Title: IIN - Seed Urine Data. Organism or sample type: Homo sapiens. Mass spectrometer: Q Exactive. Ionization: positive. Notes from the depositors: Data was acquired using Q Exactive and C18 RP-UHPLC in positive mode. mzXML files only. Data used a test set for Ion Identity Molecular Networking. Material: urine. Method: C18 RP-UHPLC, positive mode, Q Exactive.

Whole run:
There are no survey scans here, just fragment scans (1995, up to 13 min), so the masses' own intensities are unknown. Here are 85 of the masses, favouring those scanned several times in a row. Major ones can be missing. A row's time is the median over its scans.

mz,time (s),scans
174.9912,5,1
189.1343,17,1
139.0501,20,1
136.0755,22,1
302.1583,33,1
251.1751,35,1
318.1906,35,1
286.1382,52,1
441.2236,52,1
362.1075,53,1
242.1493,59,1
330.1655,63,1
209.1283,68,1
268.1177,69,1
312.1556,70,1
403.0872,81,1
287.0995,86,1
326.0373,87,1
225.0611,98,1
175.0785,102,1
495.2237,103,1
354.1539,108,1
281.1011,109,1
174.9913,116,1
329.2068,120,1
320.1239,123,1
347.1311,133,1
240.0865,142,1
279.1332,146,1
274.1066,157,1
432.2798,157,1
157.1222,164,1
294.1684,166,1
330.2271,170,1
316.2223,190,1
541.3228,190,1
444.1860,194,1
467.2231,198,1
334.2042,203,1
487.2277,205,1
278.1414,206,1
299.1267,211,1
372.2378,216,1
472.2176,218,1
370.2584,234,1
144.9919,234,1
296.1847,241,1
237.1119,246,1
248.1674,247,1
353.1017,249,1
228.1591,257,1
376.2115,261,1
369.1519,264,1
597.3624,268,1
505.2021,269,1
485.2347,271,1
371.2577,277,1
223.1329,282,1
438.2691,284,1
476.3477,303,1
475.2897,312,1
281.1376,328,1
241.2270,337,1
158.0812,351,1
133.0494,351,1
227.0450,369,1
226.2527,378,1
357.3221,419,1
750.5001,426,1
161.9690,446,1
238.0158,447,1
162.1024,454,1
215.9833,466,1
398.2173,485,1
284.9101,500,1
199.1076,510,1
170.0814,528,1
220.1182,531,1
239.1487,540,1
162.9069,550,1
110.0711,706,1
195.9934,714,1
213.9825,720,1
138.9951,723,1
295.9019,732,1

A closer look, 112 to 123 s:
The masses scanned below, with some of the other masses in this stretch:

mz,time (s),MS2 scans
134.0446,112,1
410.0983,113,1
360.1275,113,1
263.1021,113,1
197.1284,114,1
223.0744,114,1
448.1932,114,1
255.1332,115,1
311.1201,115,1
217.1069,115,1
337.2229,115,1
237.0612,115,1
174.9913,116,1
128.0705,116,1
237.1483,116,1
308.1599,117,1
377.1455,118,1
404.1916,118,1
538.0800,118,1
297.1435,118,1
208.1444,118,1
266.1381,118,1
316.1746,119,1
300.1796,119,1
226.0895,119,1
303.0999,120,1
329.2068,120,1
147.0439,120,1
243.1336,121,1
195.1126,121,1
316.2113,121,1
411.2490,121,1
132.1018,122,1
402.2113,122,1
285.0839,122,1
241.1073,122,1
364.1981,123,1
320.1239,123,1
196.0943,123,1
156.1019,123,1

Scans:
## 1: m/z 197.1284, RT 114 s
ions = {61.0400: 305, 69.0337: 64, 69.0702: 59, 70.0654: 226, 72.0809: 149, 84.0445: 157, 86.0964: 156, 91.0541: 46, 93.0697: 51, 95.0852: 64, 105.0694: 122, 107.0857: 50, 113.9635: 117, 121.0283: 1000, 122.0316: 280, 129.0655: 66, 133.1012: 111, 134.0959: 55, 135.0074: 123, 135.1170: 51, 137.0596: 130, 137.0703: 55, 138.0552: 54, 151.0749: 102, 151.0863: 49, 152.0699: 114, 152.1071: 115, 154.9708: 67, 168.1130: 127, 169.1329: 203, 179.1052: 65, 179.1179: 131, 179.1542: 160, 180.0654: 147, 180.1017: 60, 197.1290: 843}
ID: Best ion formula, uncertain: C10H17N2O2+.

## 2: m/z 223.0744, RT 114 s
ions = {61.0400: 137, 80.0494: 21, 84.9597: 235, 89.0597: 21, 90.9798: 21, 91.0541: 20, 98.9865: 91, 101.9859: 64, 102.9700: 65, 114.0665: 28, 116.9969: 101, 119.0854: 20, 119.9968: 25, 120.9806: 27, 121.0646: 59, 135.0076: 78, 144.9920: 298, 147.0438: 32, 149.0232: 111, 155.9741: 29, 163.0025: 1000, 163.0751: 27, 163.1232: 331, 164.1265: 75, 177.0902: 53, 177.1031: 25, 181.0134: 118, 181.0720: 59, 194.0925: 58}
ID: Best ion formula, uncertain: C7H15N2O4S+. This scan alone may not settle the call. Much of the strong signal is not assigned to this ion.

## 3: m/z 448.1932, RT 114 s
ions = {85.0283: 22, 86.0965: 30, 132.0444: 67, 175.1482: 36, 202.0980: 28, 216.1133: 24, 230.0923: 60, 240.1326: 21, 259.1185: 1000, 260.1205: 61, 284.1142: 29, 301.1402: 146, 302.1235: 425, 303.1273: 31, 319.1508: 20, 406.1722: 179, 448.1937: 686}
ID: Tentatively NC1=NC2NCC(CNc3ccc(C(=O)NC(CCC(=O)O)C(=O)O)cc3)NC2C(=O)N1 (C19H25N7O6, [M+H]+).
Peak assignments:
132.0444 C8H6NO+
230.0923 C12H12N3O2+
302.1235 C14H16N5O3+ (loss of C5H10N2O3)
406.1722 C18H24N5O6+ (loss of CH2N2)
448.1937 C19H26N7O6+ (precursor)
Candidates for C19H25N7O6 [M+H]+, with the chance of each:
NC1=NC2NCC(CNc3ccc(C(=O)NC(CCC(=O)O)C(=O)O)cc3)NC2C(=O)N1 (0.58)
something else (0.42)

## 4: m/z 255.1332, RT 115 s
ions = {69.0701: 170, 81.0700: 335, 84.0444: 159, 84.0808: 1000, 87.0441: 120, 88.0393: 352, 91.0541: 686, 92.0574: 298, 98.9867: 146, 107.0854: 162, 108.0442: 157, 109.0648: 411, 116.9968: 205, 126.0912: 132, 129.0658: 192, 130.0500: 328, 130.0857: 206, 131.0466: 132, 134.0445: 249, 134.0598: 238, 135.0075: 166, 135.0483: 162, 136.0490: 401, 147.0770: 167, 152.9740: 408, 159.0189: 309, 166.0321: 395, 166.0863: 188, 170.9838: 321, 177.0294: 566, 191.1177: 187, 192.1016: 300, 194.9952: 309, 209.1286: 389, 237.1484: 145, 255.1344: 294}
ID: Ion C12H19N2O4+, likely [M+H]+ of C12H18N2O4; structure open. Likely class: Carboxylic acids and derivatives.
Peak assignments:
69.0701 C5H9+ (loss of C7H10N2O4)
81.0700 C6H9+ (loss of C6H10N2O4)
84.0444 C4H6NO+ (loss of C8H13NO3)
84.0808 C5H10N+ (loss of C7H9NO4)
87.0441 C4H7O2+ (loss of C8H12N2O2)
88.0393 C3H6NO2+ (loss of C9H13NO2)
91.0541 C7H7+ (loss of C5H12N2O4)
107.0854 C8H11+ (loss of C4H8N2O4)
108.0442 C6H6NO+ (loss of C6H13NO3)
109.0648 C7H9O+ (loss of C5H10N2O3)
126.0912 C7H12NO+ (loss of C5H7NO3)
129.0658 C5H9N2O2+ (loss of C7H10O2)
130.0500 C5H8NO3+ (loss of C7H11NO)
130.0857 C6H12NO2+ (loss of C6H7NO2)
134.0445 C4H8NO4+ (loss of C8H11N)
134.0598 C8H8NO+ (loss of C4H11NO3)
147.0770 C5H11N2O3+ (loss of C7H8O)
166.0863 C9H12NO2+ (loss of C3H7NO2)
191.1177 C11H15N2O+ (loss of CH2O2 + H2O)
192.1016 C11H14NO2+ (loss of CH5NO2)
209.1286 C11H17N2O2+ (loss of CH2O2)
255.1344 C12H19N2O4+ (precursor)
Candidates for C12H18N2O4 [M+H]+, with the chance of each:
CCC=CC=CC(=O)NC(CCC(N)=O)C(=O)O (in silico) (0.12)
something else (0.88)

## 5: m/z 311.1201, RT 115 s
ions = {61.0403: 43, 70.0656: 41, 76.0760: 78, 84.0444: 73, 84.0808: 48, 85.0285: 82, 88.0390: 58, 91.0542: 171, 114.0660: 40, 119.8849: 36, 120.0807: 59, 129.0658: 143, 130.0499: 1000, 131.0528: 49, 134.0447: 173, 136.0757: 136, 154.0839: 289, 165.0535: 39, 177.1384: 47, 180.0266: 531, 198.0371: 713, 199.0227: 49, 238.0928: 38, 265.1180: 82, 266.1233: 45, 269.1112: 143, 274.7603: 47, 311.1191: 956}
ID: By mass alone: 136.0757 C8H10NO+, 130.0499 C5H8NO3+, 129.0658 C5H9N2O2+, 120.0807 C8H10N+, 91.0542 C7H7+, 88.0390 C3H6NO2+, 85.0285 C4H5O2+, 84.0444 C4H6NO+, 76.0760 C3H10NO+.

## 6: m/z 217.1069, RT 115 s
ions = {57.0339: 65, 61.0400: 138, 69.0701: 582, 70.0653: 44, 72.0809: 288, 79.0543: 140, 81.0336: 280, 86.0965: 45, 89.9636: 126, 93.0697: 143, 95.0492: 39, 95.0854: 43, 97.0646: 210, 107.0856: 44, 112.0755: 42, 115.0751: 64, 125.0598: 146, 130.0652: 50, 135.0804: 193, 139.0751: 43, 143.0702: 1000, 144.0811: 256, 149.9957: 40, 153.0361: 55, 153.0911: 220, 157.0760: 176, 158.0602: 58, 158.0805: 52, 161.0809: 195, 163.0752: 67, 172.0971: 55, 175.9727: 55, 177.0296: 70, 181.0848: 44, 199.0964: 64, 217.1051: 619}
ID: Neutral losses: CH2O2 + H2O to 153.0911. By mass alone: 172.0971 C8H14NO3+, 161.0809 C7H13O4+, 157.0760 C10H9N2+, 144.0811 C10H10N+, 143.0702 C7H11O3+, 130.0652 C9H8N+, 125.0598 C7H9O2+, 115.0751 C6H11O2+, 97.0646 C6H9O+, 93.0697 C7H9+, 81.0336 C5H5O+, 79.0543 C6H7+, 72.0809 C4H10N+, 69.0701 C5H9+, 57.0339 C3H5O+.

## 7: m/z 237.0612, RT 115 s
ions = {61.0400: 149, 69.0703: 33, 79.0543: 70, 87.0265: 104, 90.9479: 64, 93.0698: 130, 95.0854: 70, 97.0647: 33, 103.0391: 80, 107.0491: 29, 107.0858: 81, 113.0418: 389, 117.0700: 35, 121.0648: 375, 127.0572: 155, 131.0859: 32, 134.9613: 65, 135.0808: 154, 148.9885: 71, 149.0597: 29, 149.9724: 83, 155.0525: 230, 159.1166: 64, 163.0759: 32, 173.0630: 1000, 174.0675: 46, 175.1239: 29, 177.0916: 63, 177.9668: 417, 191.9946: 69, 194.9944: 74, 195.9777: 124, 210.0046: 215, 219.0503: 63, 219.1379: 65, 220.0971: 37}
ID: By mass alone: 103.0391 C4H7O3+.

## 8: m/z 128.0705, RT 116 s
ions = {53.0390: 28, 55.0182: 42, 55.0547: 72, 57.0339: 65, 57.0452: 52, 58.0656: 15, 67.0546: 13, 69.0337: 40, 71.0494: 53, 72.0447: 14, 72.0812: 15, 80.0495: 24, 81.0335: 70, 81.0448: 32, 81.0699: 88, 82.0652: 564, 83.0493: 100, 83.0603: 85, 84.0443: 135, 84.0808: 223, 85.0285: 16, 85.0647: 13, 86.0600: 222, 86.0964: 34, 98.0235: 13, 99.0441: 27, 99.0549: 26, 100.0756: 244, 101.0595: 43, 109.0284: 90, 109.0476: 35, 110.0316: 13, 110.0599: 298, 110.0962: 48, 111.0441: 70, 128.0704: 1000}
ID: Composition C6H10NO2+; not identified further.
Peak assignments:
53.0390 C4H5+ (loss of C2H5NO2)
55.0182 C3H3O+ (loss of C3H7NO)
55.0547 C4H7+ (loss of C2H3NO2)
57.0339 C3H5O+ (loss of C3H5NO)
69.0337 C4H5O+ (loss of C2H5NO)
71.0494 C4H7O+ (loss of C2H3NO)
80.0495 C5H6N+ (loss of CH4O2)
81.0335 C5H5O+ (loss of CH5NO)
82.0652 C5H8N+ (loss of CH2O2)
83.0493 C5H7O+ (loss of CH3NO)
84.0443 C4H6NO+ (loss of C2H4O)
84.0808 C5H10N+ (loss of CO2)
86.0600 C4H8NO+ (loss of C2H2O)
99.0441 C5H7O2+ (loss of CH3N)
100.0756 C5H10NO+ (loss of CO)
101.0595 C5H9O2+ (loss of HCN)
110.0599 C6H8NO+ (loss of H2O)
111.0441 C6H7O2+ (loss of NH3)
128.0704 C6H10NO2+ (precursor)

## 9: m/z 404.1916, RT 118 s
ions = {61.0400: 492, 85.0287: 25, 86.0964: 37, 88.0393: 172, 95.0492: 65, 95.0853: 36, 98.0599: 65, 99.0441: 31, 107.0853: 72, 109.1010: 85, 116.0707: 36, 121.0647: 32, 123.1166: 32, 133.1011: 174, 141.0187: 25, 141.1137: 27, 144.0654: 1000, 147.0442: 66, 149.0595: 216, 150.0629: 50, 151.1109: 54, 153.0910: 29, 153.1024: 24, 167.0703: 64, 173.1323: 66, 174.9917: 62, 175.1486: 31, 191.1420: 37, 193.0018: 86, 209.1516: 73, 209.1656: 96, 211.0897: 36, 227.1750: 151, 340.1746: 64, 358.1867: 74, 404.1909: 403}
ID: Best ion formula, uncertain: C18H30NO9+. This ion alone may not settle the call.
Peak assignments:
88.0393 C3H6NO2+
95.0492 C6H7O+
98.0599 C5H8NO+
107.0853 C8H11+
109.1010 C8H13+
133.1011 C10H13+
144.0654 C6H10NO3+
147.0442 C9H7O2+
149.0595 C9H9O2+
151.1109 C10H15O+
167.0703 C9H11O3+
173.1323 C13H17+
340.1746 C17H26NO6+ (loss of CH2O2 + H2O)
358.1867 C17H28NO7+ (loss of CH2O2)
404.1909 C18H30NO9+ (precursor)

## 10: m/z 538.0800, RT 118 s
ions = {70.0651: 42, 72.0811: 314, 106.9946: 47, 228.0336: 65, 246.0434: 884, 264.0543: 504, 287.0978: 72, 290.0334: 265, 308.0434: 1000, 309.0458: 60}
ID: Candidate ion formulas, none certain: C26H20NO10S+, score 0.49. By mass alone: 72.0811 C4H10N+.

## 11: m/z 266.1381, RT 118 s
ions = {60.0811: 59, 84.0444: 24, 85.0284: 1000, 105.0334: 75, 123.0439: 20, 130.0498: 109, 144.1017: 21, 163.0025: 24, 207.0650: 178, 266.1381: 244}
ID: C14H20NO4, seen as [M]+. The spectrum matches Benzoyl-carnitine, C[N+](C)(C)CC(CC(=O)O)OC(=O)c1ccccc1 (MSI level 2).
Peak assignments:
60.0811 C3H10N+ protonated trimethylamine
85.0284 C4H5O2+ acylcarnitine marker
105.0334 C7H5O+ benzoyl
123.0439 C7H7O2+ (loss of C7H13NO2)
144.1017 C7H14NO2+ (loss of C7H6O2)
207.0650 C11H11O4+ (loss of C3H9N)
266.1381 C14H20NO4+ (precursor)

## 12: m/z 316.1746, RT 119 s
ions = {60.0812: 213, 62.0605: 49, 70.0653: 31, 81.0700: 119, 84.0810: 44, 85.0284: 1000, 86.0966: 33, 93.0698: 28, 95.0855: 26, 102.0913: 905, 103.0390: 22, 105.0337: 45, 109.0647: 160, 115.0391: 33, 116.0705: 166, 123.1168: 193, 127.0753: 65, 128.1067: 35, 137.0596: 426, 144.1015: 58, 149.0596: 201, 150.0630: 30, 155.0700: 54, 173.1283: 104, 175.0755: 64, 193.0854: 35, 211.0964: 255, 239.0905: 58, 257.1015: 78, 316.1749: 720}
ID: Level 3: CAR 8:2;O2 | C15H25NO6 | [M+H]+.
Peak assignments:
60.0812 C3H10N+
62.0605 C2H8NO+
81.0700 C6H9+
84.0810 C5H10N+
85.0284 C4H5O2+
102.0913 C5H12NO+
105.0337 C7H5O+
109.0647 C7H9O+
116.0705 C5H10NO2+
123.1168 C9H15+ (loss of C6H11NO6)
127.0753 C7H11O2+ (loss of C8H15NO4)
137.0596 C8H9O2+ (loss of C7H17NO4)
144.1015 C7H14NO2+ (loss of C8H12O4)
149.0596 C9H9O2+
155.0700 C8H11O3+ (loss of C7H15NO3)
211.0964 C11H15O4+ (loss of C4H11NO2)
239.0905 C12H15O5+
257.1015 C12H17O6+ (loss of C3H9N)
316.1749 C15H26NO6+ (precursor)

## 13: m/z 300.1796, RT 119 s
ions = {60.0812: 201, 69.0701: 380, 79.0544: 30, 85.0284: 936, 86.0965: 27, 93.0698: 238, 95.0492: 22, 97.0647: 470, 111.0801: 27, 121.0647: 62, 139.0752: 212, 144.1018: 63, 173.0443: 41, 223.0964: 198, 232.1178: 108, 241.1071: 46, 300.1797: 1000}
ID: Level 3: CAR 8:2;O | C15H25NO5 | [M+H]+. The places of the oxygens and of any double bond are not determined.
Peak assignments:
60.0812 C3H10N+
69.0701 C5H9+
85.0284 C4H5O2+
93.0698 C7H9+
97.0647 C6H9O+
121.0647 C8H9O+ (loss of C7H17NO4)
139.0752 C8H11O2+ (loss of C7H15NO3)
144.1018 C7H14NO2+ (loss of C8H12O3)
173.0443 C7H9O5+ (loss of C8H17N)
223.0964 C12H15O4+
232.1178 C10H18NO5+ (loss of C5H8)
241.1071 C12H17O5+ (loss of C3H9N)
300.1797 C15H26NO5+ (precursor)

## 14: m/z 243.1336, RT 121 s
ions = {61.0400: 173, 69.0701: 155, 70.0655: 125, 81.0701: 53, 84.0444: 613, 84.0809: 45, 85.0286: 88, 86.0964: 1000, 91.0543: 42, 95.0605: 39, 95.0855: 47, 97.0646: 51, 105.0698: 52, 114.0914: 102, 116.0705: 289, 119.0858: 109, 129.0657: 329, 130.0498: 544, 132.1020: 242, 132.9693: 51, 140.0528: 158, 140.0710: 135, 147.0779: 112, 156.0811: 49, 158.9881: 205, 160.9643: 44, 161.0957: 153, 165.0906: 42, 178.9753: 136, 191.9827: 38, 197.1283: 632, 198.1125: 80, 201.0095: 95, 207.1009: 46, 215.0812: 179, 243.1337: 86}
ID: Composition C11H19N2O4+; not identified further. Likely class: Carboxylic acids and derivatives.
Peak assignments:
69.0701 C5H9+ (loss of C6H10N2O4)
70.0655 C4H8N+ (loss of C7H11NO4)
81.0701 C6H9+ (loss of C5H10N2O4)
84.0444 C4H6NO+ (loss of C7H13NO3)
84.0809 C5H10N+ (loss of C6H9NO4)
85.0286 C4H5O2+ (loss of C7H14N2O2)
86.0964 C5H12N+ (loss of C6H7NO4)
91.0543 C7H7+ (loss of C4H12N2O4)
95.0855 C7H11+ (loss of C4H8N2O4)
97.0646 C6H9O+ (loss of C5H10N2O3)
105.0698 C8H9+ (loss of C3H10N2O4)
114.0914 C6H12NO+ (loss of C5H7NO3)
116.0705 C5H10NO2+ (loss of C6H9NO2)
119.0858 C9H11+ (loss of C2H8N2O4)
129.0657 C5H9N2O2+ (loss of C6H10O2)
130.0498 C5H8NO3+ (loss of C6H11NO)
132.1020 C6H14NO2+ (loss of C5H5NO2)
140.0710 C7H10NO2+ (loss of C4H9NO2)
165.0906 C10H13O2+ (loss of CH6N2O2)
197.1283 C10H17N2O2+ (loss of CH2O2)
198.1125 C10H16NO3+ (loss of CH3NO)
243.1337 C11H19N2O4+ (precursor)

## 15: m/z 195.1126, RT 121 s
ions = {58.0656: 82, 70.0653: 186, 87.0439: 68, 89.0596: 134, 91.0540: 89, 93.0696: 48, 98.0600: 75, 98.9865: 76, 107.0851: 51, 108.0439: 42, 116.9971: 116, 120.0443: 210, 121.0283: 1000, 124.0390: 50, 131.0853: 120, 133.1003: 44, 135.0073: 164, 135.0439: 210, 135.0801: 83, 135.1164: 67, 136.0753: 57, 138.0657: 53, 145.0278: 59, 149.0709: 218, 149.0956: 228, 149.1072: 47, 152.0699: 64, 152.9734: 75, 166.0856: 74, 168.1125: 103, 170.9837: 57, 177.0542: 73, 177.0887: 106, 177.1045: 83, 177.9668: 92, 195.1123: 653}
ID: Composition C10H15N2O2+; not identified further.
Peak assignments:
58.0656 C3H8N+ (loss of C7H7NO2)
70.0653 C4H8N+ (loss of C6H7NO2)
87.0439 C4H7O2+ (loss of C6H8N2)
91.0540 C7H7+ (loss of C3H8N2O2)
93.0696 C7H9+ (loss of C3H6N2O2)
98.0600 C5H8NO+ (loss of C5H7NO)
107.0851 C8H11+ (loss of C2H4N2O2)
108.0439 C6H6NO+ (loss of C4H9NO)
120.0443 C7H6NO+ (loss of C3H9NO)
121.0283 C7H5O2+ (loss of C3H10N2)
124.0390 C6H6NO2+ (loss of C4H9N)
135.0439 C8H7O2+ (loss of C2H8N2)
135.0801 C9H11O+ (loss of CH4N2O)
136.0753 C8H10NO+ (loss of C2H5NO)
149.0709 C8H9N2O+ (loss of C2H6O)
149.1072 C9H13N2+ (loss of CH2O2)
152.0699 C8H10NO2+ (loss of C2H5N)
166.0856 C9H12NO2+ (loss of CH3N)
195.1123 C10H15N2O2+ (precursor)

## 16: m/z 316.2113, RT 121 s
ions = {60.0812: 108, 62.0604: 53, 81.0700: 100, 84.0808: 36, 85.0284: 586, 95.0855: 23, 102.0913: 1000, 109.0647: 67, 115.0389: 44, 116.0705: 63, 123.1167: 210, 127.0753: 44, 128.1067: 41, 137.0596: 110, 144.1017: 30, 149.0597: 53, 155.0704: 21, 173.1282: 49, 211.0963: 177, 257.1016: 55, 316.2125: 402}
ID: acylcarnitine; CAR 9:1;O; C16H29NO5; [M+H]+.
Peak assignments:
60.0812 C3H10N+
62.0604 C2H8NO+
81.0700 C6H9+
85.0284 C4H5O2+
102.0913 C5H12NO+
109.0647 C7H9O+
115.0389 C5H7O3+
116.0705 C5H10NO2+
123.1167 C9H15+ (loss of C7H15NO5)
127.0753 C7H11O2+ (loss of C9H19NO3)
128.1067 C7H14NO+ (loss of C9H16O4)
137.0596 C8H9O2+
149.0597 C9H9O2+
316.2125 C16H30NO5+ (precursor)

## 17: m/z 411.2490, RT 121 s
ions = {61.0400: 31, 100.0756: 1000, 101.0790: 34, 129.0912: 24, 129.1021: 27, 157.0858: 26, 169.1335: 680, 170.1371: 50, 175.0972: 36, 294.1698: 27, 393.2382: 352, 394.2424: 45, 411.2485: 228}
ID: Best ion formula, uncertain: C21H35N2O6+.
Peak assignments:
100.0756 C5H10NO+
169.1335 C9H17N2O+
393.2382 C21H33N2O5+ (loss of H2O)
411.2485 C21H35N2O6+ (precursor)

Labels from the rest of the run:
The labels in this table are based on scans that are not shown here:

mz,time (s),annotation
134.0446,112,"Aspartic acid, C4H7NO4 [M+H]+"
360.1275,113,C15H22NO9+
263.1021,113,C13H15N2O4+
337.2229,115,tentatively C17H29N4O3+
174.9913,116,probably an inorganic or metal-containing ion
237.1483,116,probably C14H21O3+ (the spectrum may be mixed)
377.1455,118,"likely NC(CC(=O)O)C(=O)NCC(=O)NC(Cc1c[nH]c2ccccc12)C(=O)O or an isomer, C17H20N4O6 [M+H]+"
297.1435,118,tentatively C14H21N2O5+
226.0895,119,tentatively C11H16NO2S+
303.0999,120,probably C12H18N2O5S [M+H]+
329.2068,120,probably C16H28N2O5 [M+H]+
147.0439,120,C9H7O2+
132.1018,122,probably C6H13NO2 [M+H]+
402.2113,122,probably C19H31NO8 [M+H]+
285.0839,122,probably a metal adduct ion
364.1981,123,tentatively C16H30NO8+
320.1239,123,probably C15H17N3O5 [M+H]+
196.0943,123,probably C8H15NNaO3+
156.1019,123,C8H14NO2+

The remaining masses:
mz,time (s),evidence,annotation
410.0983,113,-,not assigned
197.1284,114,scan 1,tentatively C10H17N2O2+
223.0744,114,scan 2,tentatively C7H15N2O4S+ (the spectrum may be mixed)
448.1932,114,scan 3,"tentatively NC1=NC2NCC(CNc3ccc(C(=O)NC(CCC(=O)O)C(=O)O)cc3)NC2C(=O)N1, C19H25N7O6 [M+H]+"
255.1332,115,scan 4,probably C12H18N2O4 [M+H]+
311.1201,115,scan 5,not assigned
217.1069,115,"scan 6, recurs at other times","not assigned (perhaps background, or a peak's tail)"
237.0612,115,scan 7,not assigned
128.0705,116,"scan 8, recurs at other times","C6H10NO2+ (perhaps background, or a peak's tail)"
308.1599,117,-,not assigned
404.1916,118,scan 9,tentatively C18H30NO9+
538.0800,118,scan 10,not assigned
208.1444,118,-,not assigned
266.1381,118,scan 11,"putatively Benzoyl-carnitine, C14H20NO4 [M]+"
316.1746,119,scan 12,"CAR 8:2;O2, C15H25NO6 [M+H]+"
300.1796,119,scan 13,"CAR 8:2;O, C15H25NO5 [M+H]+"
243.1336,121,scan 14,C11H19N2O4+
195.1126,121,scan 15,C10H15N2O2+
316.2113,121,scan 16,"CAR 9:1;O, C16H29NO5 [M+H]+"
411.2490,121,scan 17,tentatively C21H35N2O6+
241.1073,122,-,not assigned